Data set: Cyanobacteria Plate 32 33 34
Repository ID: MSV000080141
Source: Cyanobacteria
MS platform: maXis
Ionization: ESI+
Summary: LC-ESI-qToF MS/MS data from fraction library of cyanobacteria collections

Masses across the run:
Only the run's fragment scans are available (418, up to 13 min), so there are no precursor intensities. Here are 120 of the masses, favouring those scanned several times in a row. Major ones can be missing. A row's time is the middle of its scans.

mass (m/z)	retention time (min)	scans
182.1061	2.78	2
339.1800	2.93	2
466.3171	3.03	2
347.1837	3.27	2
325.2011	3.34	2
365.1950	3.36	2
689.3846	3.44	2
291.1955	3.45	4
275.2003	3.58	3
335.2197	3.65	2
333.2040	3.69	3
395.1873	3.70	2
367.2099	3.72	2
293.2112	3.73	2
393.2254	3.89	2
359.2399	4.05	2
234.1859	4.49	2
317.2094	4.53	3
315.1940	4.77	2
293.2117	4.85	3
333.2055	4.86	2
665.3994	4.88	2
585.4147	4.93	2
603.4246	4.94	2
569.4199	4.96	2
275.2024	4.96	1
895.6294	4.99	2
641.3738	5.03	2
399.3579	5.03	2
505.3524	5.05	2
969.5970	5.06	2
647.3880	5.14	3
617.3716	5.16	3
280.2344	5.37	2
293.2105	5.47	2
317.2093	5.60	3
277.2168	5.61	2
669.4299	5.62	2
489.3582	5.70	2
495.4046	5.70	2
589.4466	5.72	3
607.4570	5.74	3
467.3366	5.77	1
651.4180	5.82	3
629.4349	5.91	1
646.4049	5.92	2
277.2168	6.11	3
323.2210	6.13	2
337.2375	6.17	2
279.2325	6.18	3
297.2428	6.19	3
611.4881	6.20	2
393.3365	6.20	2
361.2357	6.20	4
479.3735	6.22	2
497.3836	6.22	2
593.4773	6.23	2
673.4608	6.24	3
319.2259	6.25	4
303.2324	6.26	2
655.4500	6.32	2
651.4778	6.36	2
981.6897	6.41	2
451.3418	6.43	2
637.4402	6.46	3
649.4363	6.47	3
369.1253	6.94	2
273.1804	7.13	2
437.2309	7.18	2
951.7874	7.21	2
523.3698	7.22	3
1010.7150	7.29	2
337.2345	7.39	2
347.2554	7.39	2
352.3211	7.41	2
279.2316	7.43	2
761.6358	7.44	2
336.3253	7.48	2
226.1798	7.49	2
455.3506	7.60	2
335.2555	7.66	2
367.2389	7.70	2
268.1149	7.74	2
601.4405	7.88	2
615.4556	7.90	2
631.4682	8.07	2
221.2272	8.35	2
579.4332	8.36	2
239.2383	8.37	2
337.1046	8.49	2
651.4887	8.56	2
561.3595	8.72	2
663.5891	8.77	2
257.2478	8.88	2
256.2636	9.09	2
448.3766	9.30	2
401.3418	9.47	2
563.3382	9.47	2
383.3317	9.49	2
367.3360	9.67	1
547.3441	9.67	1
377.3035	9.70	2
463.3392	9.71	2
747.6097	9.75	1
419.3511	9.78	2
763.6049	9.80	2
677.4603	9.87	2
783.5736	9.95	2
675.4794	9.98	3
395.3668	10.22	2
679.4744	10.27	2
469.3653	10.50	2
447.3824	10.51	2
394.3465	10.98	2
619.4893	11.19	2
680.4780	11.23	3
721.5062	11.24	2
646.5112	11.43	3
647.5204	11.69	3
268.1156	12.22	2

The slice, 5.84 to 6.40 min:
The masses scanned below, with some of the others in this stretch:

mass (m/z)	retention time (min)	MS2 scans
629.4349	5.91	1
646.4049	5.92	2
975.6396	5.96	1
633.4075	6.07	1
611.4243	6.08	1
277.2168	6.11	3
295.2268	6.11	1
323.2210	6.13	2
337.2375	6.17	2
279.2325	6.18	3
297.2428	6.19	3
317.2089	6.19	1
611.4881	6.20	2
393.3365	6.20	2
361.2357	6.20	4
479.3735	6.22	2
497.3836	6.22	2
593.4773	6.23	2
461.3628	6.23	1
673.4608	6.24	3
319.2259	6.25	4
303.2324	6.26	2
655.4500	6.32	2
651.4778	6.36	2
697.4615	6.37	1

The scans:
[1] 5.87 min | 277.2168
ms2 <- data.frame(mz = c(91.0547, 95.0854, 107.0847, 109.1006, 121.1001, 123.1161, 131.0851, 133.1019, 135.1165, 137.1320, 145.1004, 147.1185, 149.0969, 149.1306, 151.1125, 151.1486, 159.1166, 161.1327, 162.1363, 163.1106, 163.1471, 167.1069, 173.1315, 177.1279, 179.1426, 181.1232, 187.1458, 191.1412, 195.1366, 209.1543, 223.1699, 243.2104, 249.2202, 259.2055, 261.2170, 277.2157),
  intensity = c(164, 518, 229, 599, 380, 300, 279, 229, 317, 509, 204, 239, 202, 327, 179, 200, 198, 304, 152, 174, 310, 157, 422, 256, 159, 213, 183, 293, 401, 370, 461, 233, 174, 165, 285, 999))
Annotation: Ion formula C18H29O2+; adduct and structure open. Estimated probability 1.00.
Fragment ions:
- 277.2157 = C18H29O2+ (precursor)
- 259.2055 = C18H27O+
- 249.2202 = C17H29O+
- 223.1699 = C14H23O2+
- 209.1543 = C13H21O2+
- 195.1366 = C12H19O2+
- 181.1232 = C11H17O2+
- 179.1426 = C12H19O+
- 177.1279 = C12H17O+
- 173.1315 = C13H17+
- 167.1069 = C10H15O2+
- 163.1471 = C12H19+
- 163.1106 = C11H15O+
- 161.1327 = C12H17+
- 159.1166 = C12H15+
- 151.1486 = C11H19+
- 151.1125 = C10H15O+
- 149.0969 = C10H13O+
- 145.1004 = C11H13+
- 137.1320 = C10H17+
- 135.1165 = C10H15+
- 133.1019 = C10H13+
- 131.0851 = C10H11+
- 123.1161 = C9H15+
- 121.1001 = C9H13+
- 109.1006 = C8H13+
- 107.0847 = C8H11+
- 95.0854 = C7H11+
- 91.0547 = C7H7+

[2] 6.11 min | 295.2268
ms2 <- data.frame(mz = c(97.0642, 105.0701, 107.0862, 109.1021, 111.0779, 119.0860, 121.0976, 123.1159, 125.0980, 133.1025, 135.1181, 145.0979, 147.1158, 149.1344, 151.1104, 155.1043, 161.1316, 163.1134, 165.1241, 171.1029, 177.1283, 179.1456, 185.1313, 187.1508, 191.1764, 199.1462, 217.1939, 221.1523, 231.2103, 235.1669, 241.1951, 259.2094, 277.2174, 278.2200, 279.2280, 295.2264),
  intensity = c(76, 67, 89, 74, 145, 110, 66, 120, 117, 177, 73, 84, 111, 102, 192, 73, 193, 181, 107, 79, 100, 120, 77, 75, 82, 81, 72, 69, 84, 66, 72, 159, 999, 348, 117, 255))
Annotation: Ion formula C18H31O3+; adduct and structure open.

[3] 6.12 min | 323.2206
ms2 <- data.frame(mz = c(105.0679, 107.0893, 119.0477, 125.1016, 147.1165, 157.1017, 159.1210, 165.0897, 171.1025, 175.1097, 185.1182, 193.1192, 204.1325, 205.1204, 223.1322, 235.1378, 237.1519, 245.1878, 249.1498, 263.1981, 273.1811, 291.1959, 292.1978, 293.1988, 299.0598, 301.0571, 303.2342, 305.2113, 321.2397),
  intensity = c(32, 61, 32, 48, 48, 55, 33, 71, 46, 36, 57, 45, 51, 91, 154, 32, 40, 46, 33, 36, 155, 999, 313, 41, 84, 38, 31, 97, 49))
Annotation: Ion formula probably C19H31O4+. A better scan would help confirm this. Estimated probability 0.78.
Possible structures for C19H30O4 [M+H]+ (probability):
- COC1OC2CC(=O)CCC2(C)C2CCC3(C)C(O)CCC3C12, p=0.10
- CCCCCC(=O)C=CC1CCC(=O)C1CCCCC(=O)OC, p=0.06
- something else, p=0.84
Fragment ions:
- 305.2113 = C19H29O3+
- 291.1959 = C18H27O3+
- 223.1322 = C13H19O3+
- 185.1182 = C10H17O3+
- 171.1025 = C9H15O3+
- 157.1017 = C12H13+
- 147.1165 = C11H15+

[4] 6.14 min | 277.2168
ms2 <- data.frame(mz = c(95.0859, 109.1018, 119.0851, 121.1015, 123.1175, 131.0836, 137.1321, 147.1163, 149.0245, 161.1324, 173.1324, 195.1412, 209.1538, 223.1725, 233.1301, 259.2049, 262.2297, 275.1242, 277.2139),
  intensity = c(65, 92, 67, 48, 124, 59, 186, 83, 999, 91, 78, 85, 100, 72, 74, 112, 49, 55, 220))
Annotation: Ion formula probably C18H29O2+. Much of the strong signal is not assigned to this ion.

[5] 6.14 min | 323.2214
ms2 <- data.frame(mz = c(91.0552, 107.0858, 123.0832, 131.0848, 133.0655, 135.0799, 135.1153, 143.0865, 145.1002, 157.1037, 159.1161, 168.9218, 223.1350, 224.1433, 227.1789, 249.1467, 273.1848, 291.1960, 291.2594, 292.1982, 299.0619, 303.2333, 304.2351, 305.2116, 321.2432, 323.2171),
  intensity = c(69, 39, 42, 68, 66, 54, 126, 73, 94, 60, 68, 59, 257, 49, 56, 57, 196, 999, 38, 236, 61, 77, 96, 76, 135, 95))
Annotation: Ion formula probably C19H31O4+. Estimated probability 0.80.
Possible structures for C19H30O4 [M+H]+ (probability):
- COC1OC2CC(=O)CCC2(C)C2CCC3(C)C(O)CCC3C12, p=0.14
- CCCCCC(=O)C=CC1CCC(=O)C1CCCCC(=O)OC, p=0.08
- something else, p=0.78
Fragment ions:
- 305.2116 = C19H29O3+
- 291.1960 = C18H27O3+
- 273.1848 = C18H25O2+
- 249.1467 = C15H21O3+
- 227.1789 = C17H23+
- 159.1161 = C12H15+
- 145.1002 = C11H13+
- 143.0865 = C11H11+
- 135.0799 = C9H11O+
- 133.0655 = C9H9O+
- 131.0848 = C10H11+
- 91.0552 = C7H7+

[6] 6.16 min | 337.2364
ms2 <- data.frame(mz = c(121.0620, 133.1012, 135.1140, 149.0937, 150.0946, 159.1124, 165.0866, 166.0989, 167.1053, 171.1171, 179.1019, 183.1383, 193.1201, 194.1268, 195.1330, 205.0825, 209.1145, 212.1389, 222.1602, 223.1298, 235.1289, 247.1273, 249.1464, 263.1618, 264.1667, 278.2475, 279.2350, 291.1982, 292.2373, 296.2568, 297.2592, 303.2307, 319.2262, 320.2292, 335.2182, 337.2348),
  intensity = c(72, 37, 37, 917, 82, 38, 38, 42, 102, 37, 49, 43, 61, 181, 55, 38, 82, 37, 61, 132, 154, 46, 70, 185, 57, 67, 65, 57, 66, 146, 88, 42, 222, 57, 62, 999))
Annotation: Tentatively the lipid FA 18:1;O2 (C18H34O4, [M+Na]+). Estimated probability 0.52.
Fragment ions:
- 337.2348 = C18H34NaO4+ (precursor)
- 319.2262 = C18H32NaO3+
- 263.1618 = C14H24NaO3+
- 249.1464 = C13H22NaO3+
- 235.1289 = C12H20NaO3+
- 223.1298 = C11H20NaO3+
- 209.1145 = C10H18NaO3+
- 193.1201 = C10H18NaO2+
- 183.1383 = C11H19O2+
- 171.1171 = C13H15+
- 149.0937 = C8H14NaO+
- 121.0620 = C6H10NaO+

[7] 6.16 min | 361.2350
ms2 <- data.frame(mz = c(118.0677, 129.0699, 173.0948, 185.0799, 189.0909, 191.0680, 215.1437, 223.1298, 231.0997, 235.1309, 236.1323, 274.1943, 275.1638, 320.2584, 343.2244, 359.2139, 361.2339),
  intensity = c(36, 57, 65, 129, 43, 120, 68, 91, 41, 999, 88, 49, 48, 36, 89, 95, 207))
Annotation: Likely formula C20H34O4 ([M+Na]+, ion C20H34NaO4+). A better scan would help confirm this. Estimated probability 0.70.
Fragment ions:
- 361.2339 = C20H34NaO4+ (precursor)
- 343.2244 = C20H32NaO3+
- 235.1309 = C12H20NaO3+
- 231.0997 = C12H16NaO3+
- 223.1298 = C11H20NaO3+
- 191.0680 = C9H12NaO3+
- 189.0909 = C12H13O2+
- 185.0799 = C9H13O4+
- 173.0948 = C10H14NaO+
- 129.0699 = C10H9+

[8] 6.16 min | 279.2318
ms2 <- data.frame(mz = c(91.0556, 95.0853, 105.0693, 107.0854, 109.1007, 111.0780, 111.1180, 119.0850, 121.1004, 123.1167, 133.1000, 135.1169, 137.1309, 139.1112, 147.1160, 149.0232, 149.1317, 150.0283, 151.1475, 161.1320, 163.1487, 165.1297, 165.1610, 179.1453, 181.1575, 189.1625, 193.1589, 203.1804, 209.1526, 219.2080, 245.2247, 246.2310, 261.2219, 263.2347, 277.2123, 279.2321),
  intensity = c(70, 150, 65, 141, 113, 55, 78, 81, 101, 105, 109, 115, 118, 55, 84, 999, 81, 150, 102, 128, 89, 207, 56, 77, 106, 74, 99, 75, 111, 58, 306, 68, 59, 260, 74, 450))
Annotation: Ion formula probably C18H31O2+.

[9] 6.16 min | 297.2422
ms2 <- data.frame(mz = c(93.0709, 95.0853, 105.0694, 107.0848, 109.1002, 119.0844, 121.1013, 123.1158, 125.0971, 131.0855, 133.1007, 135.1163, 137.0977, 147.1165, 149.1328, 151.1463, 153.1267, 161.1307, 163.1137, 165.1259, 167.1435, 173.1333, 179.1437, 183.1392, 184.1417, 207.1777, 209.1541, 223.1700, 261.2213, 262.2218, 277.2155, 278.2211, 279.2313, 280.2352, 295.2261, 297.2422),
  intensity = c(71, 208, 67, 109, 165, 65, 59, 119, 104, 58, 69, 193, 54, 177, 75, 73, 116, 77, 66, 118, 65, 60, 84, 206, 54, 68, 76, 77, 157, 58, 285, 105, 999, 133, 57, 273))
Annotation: Ion formula C18H33O3+; adduct and structure open. Estimated probability 1.00.
Fragment ions:
- 297.2422 = C18H33O3+ (precursor)
- 279.2313 = C18H31O2+
- 261.2213 = C18H29O+
- 223.1700 = C14H23O2+
- 209.1541 = C13H21O2+
- 179.1437 = C12H19O+
- 167.1435 = C11H19O+
- 153.1267 = C10H17O+
- 149.1328 = C11H17+
- 147.1165 = C11H15+
- 135.1163 = C10H15+
- 133.1007 = C10H13+
- 131.0855 = C10H11+
- 125.0971 = C8H13O+
- 123.1158 = C9H15+
- 121.1013 = C9H13+
- 119.0844 = C9H11+
- 109.1002 = C8H13+
- 107.0848 = C8H11+
- 105.0694 = C8H9+
- 95.0853 = C7H11+
- 93.0709 = C7H9+

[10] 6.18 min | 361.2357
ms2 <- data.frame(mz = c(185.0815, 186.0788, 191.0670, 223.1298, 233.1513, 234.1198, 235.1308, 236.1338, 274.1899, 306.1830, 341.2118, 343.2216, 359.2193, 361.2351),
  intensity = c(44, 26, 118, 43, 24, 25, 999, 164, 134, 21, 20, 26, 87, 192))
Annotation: Likely formula C20H34O4 ([M+Na]+, ion C20H34NaO4+). A better scan would help confirm this. Estimated probability 0.70.
Fragment ions:
- 361.2351 = C20H34NaO4+ (precursor)
- 235.1308 = C12H20NaO3+
- 223.1298 = C11H20NaO3+
- 191.0670 = C9H12NaO3+
- 185.0815 = C9H13O4+

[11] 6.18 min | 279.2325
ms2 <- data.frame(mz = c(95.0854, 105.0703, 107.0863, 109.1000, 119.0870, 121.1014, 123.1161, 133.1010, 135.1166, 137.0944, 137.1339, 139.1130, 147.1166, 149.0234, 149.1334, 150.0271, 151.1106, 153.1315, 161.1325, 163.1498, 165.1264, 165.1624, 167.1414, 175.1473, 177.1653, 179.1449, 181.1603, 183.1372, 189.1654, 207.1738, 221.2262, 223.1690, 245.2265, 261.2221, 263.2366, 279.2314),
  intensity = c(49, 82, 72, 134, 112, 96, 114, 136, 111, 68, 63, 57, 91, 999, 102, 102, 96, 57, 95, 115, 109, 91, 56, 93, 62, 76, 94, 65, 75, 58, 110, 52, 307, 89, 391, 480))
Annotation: Ion formula probably C18H31O2+.

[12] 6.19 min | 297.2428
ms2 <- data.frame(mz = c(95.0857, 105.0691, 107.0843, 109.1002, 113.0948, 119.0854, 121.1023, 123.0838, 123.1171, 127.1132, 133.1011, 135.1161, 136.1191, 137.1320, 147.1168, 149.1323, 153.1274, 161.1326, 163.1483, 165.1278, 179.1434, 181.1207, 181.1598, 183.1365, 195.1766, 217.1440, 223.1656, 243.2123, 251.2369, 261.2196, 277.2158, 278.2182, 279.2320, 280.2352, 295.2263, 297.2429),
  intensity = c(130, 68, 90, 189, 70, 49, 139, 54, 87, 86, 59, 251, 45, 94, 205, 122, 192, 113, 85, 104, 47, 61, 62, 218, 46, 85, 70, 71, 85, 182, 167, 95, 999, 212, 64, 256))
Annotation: Ion formula C18H33O3+; adduct and structure open. Estimated probability 1.00.
Fragment ions:
- 297.2429 = C18H33O3+ (precursor)
- 279.2320 = C18H31O2+
- 261.2196 = C18H29O+
- 251.2369 = C17H31O+
- 243.2123 = C18H27+
- 181.1598 = C12H21O+
- 179.1434 = C12H19O+
- 165.1278 = C11H17O+
- 163.1483 = C12H19+
- 161.1326 = C12H17+
- 153.1274 = C10H17O+
- 149.1323 = C11H17+
- 147.1168 = C11H15+
- 137.1320 = C10H17+
- 135.1161 = C10H15+
- 133.1011 = C10H13+
- 123.1171 = C9H15+
- 119.0854 = C9H11+
- 109.1002 = C8H13+
- 105.0691 = C8H9+
- 95.0857 = C7H11+

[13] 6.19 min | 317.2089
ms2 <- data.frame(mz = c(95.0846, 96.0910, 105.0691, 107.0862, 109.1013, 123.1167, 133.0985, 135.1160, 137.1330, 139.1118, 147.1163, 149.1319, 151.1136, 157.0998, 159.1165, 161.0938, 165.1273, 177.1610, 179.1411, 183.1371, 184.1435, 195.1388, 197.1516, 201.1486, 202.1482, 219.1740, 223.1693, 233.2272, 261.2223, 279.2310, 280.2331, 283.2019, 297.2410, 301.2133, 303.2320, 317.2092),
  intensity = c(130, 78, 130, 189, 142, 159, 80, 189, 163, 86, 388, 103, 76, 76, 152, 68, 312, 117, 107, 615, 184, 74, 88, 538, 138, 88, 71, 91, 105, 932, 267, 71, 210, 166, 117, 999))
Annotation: Ion formula probably C18H30NaO3+. Estimated probability 0.69.
Fragment ions:
- 317.2092 = C18H30NaO3+ (precursor)
- 233.2272 = C17H29+
- 223.1693 = C14H23O2+
- 219.1740 = C15H23O+
- 201.1486 = C11H21O3+
- 197.1516 = C10H22NaO2+
- 195.1388 = C12H19O2+
- 183.1371 = C11H19O2+
- 179.1411 = C10H20NaO+
- 165.1273 = C11H17O+
- 161.0938 = C9H14NaO+
- 159.1165 = C12H15+
- 149.1319 = C11H17+
- 147.1163 = C11H15+
- 139.1118 = C9H15O+
- 137.1330 = C10H17+
- 135.1160 = C10H15+
- 123.1167 = C9H15+
- 109.1013 = C8H13+
- 107.0862 = C8H11+
- 105.0691 = C8H9+
- 95.0846 = C7H11+

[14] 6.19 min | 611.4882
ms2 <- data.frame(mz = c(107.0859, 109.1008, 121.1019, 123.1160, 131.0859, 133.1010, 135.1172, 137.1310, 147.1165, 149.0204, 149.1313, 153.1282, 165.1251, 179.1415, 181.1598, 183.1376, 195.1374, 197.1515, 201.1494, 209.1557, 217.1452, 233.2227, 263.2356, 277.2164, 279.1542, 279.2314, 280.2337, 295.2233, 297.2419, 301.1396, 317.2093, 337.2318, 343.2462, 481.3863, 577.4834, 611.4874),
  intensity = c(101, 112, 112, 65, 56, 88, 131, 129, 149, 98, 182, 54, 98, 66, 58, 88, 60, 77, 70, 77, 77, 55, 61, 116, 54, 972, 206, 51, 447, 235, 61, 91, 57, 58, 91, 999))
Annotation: Ion formula probably C36H67O7+. Estimated probability 0.63.
Fragment ions:
- 611.4874 = C36H67O7+ (precursor)
- 481.3863 = C29H53O5+
- 343.2462 = C19H35O5+
- 317.2093 = C20H29O3+
- 297.2419 = C18H33O3+
- 279.2314 = C18H31O2+
- 277.2164 = C18H29O2+
- 263.2356 = C18H31O+
- 201.1494 = C11H21O3+
- 195.1374 = C12H19O2+
- 183.1376 = C11H19O2+
- 181.1598 = C12H21O+
- 153.1282 = C10H17O+
- 149.1313 = C11H17+
- 147.1165 = C11H15+
- 135.1172 = C10H15+
- 133.1010 = C10H13+
- 131.0859 = C10H11+
- 123.1160 = C9H15+
- 121.1019 = C9H13+
- 109.1008 = C8H13+
- 107.0859 = C8H11+

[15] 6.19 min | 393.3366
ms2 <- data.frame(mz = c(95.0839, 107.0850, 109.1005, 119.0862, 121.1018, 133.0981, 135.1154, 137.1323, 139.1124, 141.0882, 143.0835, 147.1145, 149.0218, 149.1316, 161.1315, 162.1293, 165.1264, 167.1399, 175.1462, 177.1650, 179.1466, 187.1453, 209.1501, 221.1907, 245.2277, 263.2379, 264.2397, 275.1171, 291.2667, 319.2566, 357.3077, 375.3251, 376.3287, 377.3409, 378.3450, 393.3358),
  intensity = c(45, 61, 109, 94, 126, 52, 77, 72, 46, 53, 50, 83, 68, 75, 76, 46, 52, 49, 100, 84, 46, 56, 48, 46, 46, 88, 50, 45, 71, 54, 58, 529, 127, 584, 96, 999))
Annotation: Ion formula C25H45O3+; adduct and structure open. Estimated probability 0.91.
Fragment ions:
- 393.3358 = C25H45O3+ (precursor)
- 375.3251 = C25H43O2+
- 291.2667 = C20H35O+
- 263.2379 = C18H31O+
- 245.2277 = C18H29+
- 221.1907 = C15H25O+
- 165.1264 = C11H17O+
- 161.1315 = C12H17+
- 149.1316 = C11H17+
- 139.1124 = C9H15O+
- 137.1323 = C10H17+
- 121.1018 = C9H13+
- 119.0862 = C9H11+
- 109.1005 = C8H13+
- 107.0850 = C8H11+

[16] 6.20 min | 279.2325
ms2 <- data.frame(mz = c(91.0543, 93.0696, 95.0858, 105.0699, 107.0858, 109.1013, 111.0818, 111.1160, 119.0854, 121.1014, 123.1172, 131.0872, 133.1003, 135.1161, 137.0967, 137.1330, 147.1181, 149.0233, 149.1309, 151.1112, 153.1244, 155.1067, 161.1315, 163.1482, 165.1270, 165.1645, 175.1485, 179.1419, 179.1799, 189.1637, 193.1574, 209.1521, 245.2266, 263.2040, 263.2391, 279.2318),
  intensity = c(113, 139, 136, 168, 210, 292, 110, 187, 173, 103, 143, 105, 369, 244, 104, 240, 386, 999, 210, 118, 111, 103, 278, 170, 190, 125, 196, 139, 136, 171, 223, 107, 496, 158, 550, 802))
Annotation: Ion formula probably C18H31O2+. Estimated probability 0.86.
Fragment ions:
- 279.2318 = C18H31O2+ (precursor)
- 209.1521 = C13H21O2+
- 193.1574 = C13H21O+
- 189.1637 = C14H21+
- 179.1799 = C13H23+
- 179.1419 = C12H19O+
- 175.1485 = C13H19+
- 165.1645 = C12H21+
- 165.1270 = C11H17O+
- 163.1482 = C12H19+
- 161.1315 = C12H17+
- 155.1067 = C9H15O2+
- 151.1112 = C10H15O+
- 137.1330 = C10H17+
- 137.0967 = C9H13O+
- 135.1161 = C10H15+
- 133.1003 = C10H13+
- 123.1172 = C9H15+
- 121.1014 = C9H13+
- 119.0854 = C9H11+
- 111.1160 = C8H15+
- 109.1013 = C8H13+
- 107.0858 = C8H11+
- 105.0699 = C8H9+
- 95.0858 = C7H11+
- 93.0696 = C7H9+
- 91.0543 = C7H7+

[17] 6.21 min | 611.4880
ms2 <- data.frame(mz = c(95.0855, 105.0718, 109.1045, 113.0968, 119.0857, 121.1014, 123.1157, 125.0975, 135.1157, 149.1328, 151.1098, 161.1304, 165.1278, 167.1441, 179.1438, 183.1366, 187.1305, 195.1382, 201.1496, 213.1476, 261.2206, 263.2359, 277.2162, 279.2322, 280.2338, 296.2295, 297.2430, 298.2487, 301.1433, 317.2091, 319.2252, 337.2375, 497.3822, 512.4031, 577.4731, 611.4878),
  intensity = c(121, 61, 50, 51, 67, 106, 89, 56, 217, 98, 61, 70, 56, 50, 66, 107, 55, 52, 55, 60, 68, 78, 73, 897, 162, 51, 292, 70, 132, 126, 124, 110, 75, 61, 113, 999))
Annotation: Ion formula probably C36H67O7+. Another ion of the same compound would help confirm this. Estimated probability 0.79.
Fragment ions:
- 611.4878 = C36H67O7+ (precursor)
- 497.3822 = C29H53O6+
- 337.2375 = C20H33O4+
- 319.2252 = C20H31O3+
- 317.2091 = C20H29O3+
- 297.2430 = C18H33O3+
- 279.2322 = C18H31O2+
- 277.2162 = C18H29O2+
- 263.2359 = C18H31O+
- 261.2206 = C18H29O+
- 213.1476 = C12H21O3+
- 201.1496 = C11H21O3+
- 195.1382 = C12H19O2+
- 183.1366 = C11H19O2+
- 179.1438 = C12H19O+
- 165.1278 = C11H17O+
- 149.1328 = C11H17+
- 135.1157 = C10H15+
- 123.1157 = C9H15+
- 121.1014 = C9H13+
- 119.0857 = C9H11+
- 113.0968 = C7H13O+
- 95.0855 = C7H11+

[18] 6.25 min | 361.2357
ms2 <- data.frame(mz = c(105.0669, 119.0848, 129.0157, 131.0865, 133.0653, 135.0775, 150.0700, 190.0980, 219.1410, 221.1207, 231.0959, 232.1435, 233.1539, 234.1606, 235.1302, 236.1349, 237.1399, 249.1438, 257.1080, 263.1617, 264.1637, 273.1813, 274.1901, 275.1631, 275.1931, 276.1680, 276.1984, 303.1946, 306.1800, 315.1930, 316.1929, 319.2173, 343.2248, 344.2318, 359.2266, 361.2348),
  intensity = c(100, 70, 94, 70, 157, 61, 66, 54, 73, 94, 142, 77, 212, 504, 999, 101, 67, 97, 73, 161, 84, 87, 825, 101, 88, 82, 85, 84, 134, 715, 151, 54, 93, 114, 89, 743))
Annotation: Likely formula C20H34O4 ([M+Na]+, ion C20H34NaO4+). A better scan would help confirm this. Estimated probability 0.70.
Fragment ions:
- 361.2348 = C20H34NaO4+ (precursor)
- 344.2318 = C20H33NaO3+•
- 343.2248 = C20H32NaO3+
- 315.1930 = C18H28NaO3+
- 273.1813 = C16H26NaO2+
- 263.1617 = C14H24NaO3+
- 235.1302 = C12H20NaO3+
- 234.1606 = C15H22O2+•
- 233.1539 = C15H21O2+
- 135.0775 = C7H12NaO+
- 133.0653 = C9H9O+
- 131.0865 = C10H11+
- 129.0157 = C3H6NaO4+
- 119.0848 = C9H11+

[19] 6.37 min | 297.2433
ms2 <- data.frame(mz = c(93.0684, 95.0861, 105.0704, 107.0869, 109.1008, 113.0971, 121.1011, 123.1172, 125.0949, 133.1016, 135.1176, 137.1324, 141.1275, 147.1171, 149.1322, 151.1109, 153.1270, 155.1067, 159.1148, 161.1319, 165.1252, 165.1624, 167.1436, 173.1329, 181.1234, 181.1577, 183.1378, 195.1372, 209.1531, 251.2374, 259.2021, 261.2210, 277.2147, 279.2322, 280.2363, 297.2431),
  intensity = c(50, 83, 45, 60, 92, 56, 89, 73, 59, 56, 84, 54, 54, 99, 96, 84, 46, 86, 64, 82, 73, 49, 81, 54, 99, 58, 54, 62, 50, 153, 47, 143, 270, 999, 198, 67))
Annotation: Ion formula C18H33O3+; adduct and structure open. Estimated probability 1.00.
Fragment ions:
- 297.2431 = C18H33O3+ (precursor)
- 279.2322 = C18H31O2+
- 261.2210 = C18H29O+
- 251.2374 = C17H31O+
- 209.1531 = C13H21O2+
- 195.1372 = C12H19O2+
- 183.1378 = C11H19O2+
- 181.1577 = C12H21O+
- 181.1234 = C11H17O2+
- 167.1436 = C11H19O+
- 161.1319 = C12H17+
- 155.1067 = C9H15O2+
- 153.1270 = C10H17O+
- 151.1109 = C10H15O+
- 149.1322 = C11H17+
- 147.1171 = C11H15+
- 141.1275 = C9H17O+
- 137.1324 = C10H17+
- 135.1176 = C10H15+
- 133.1016 = C10H13+
- 123.1172 = C9H15+
- 121.1011 = C9H13+
- 113.0971 = C7H13O+
- 109.1008 = C8H13+
- 105.0704 = C8H9+
- 95.0861 = C7H11+

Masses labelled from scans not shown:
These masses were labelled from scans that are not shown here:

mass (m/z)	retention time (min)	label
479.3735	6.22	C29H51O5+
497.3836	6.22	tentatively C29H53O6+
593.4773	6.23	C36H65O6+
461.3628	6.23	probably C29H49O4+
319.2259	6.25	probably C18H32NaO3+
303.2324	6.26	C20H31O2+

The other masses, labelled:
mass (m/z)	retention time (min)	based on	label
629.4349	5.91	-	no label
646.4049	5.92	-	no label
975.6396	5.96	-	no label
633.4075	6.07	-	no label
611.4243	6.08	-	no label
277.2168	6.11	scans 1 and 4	C18H29O2+
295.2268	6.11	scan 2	probably C18H31O3+
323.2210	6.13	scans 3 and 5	tentatively C19H31O4+
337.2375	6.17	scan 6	tentatively FA 18:1;O2, C18H34O4 [M+Na]+
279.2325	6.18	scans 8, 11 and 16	tentatively C18H31O2+
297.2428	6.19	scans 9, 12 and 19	C18H33O3+
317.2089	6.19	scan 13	tentatively C18H30NaO3+
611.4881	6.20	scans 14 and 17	tentatively C36H67O7+
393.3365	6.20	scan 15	C25H45O3+
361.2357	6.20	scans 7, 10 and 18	probably C20H34O4 [M+Na]+
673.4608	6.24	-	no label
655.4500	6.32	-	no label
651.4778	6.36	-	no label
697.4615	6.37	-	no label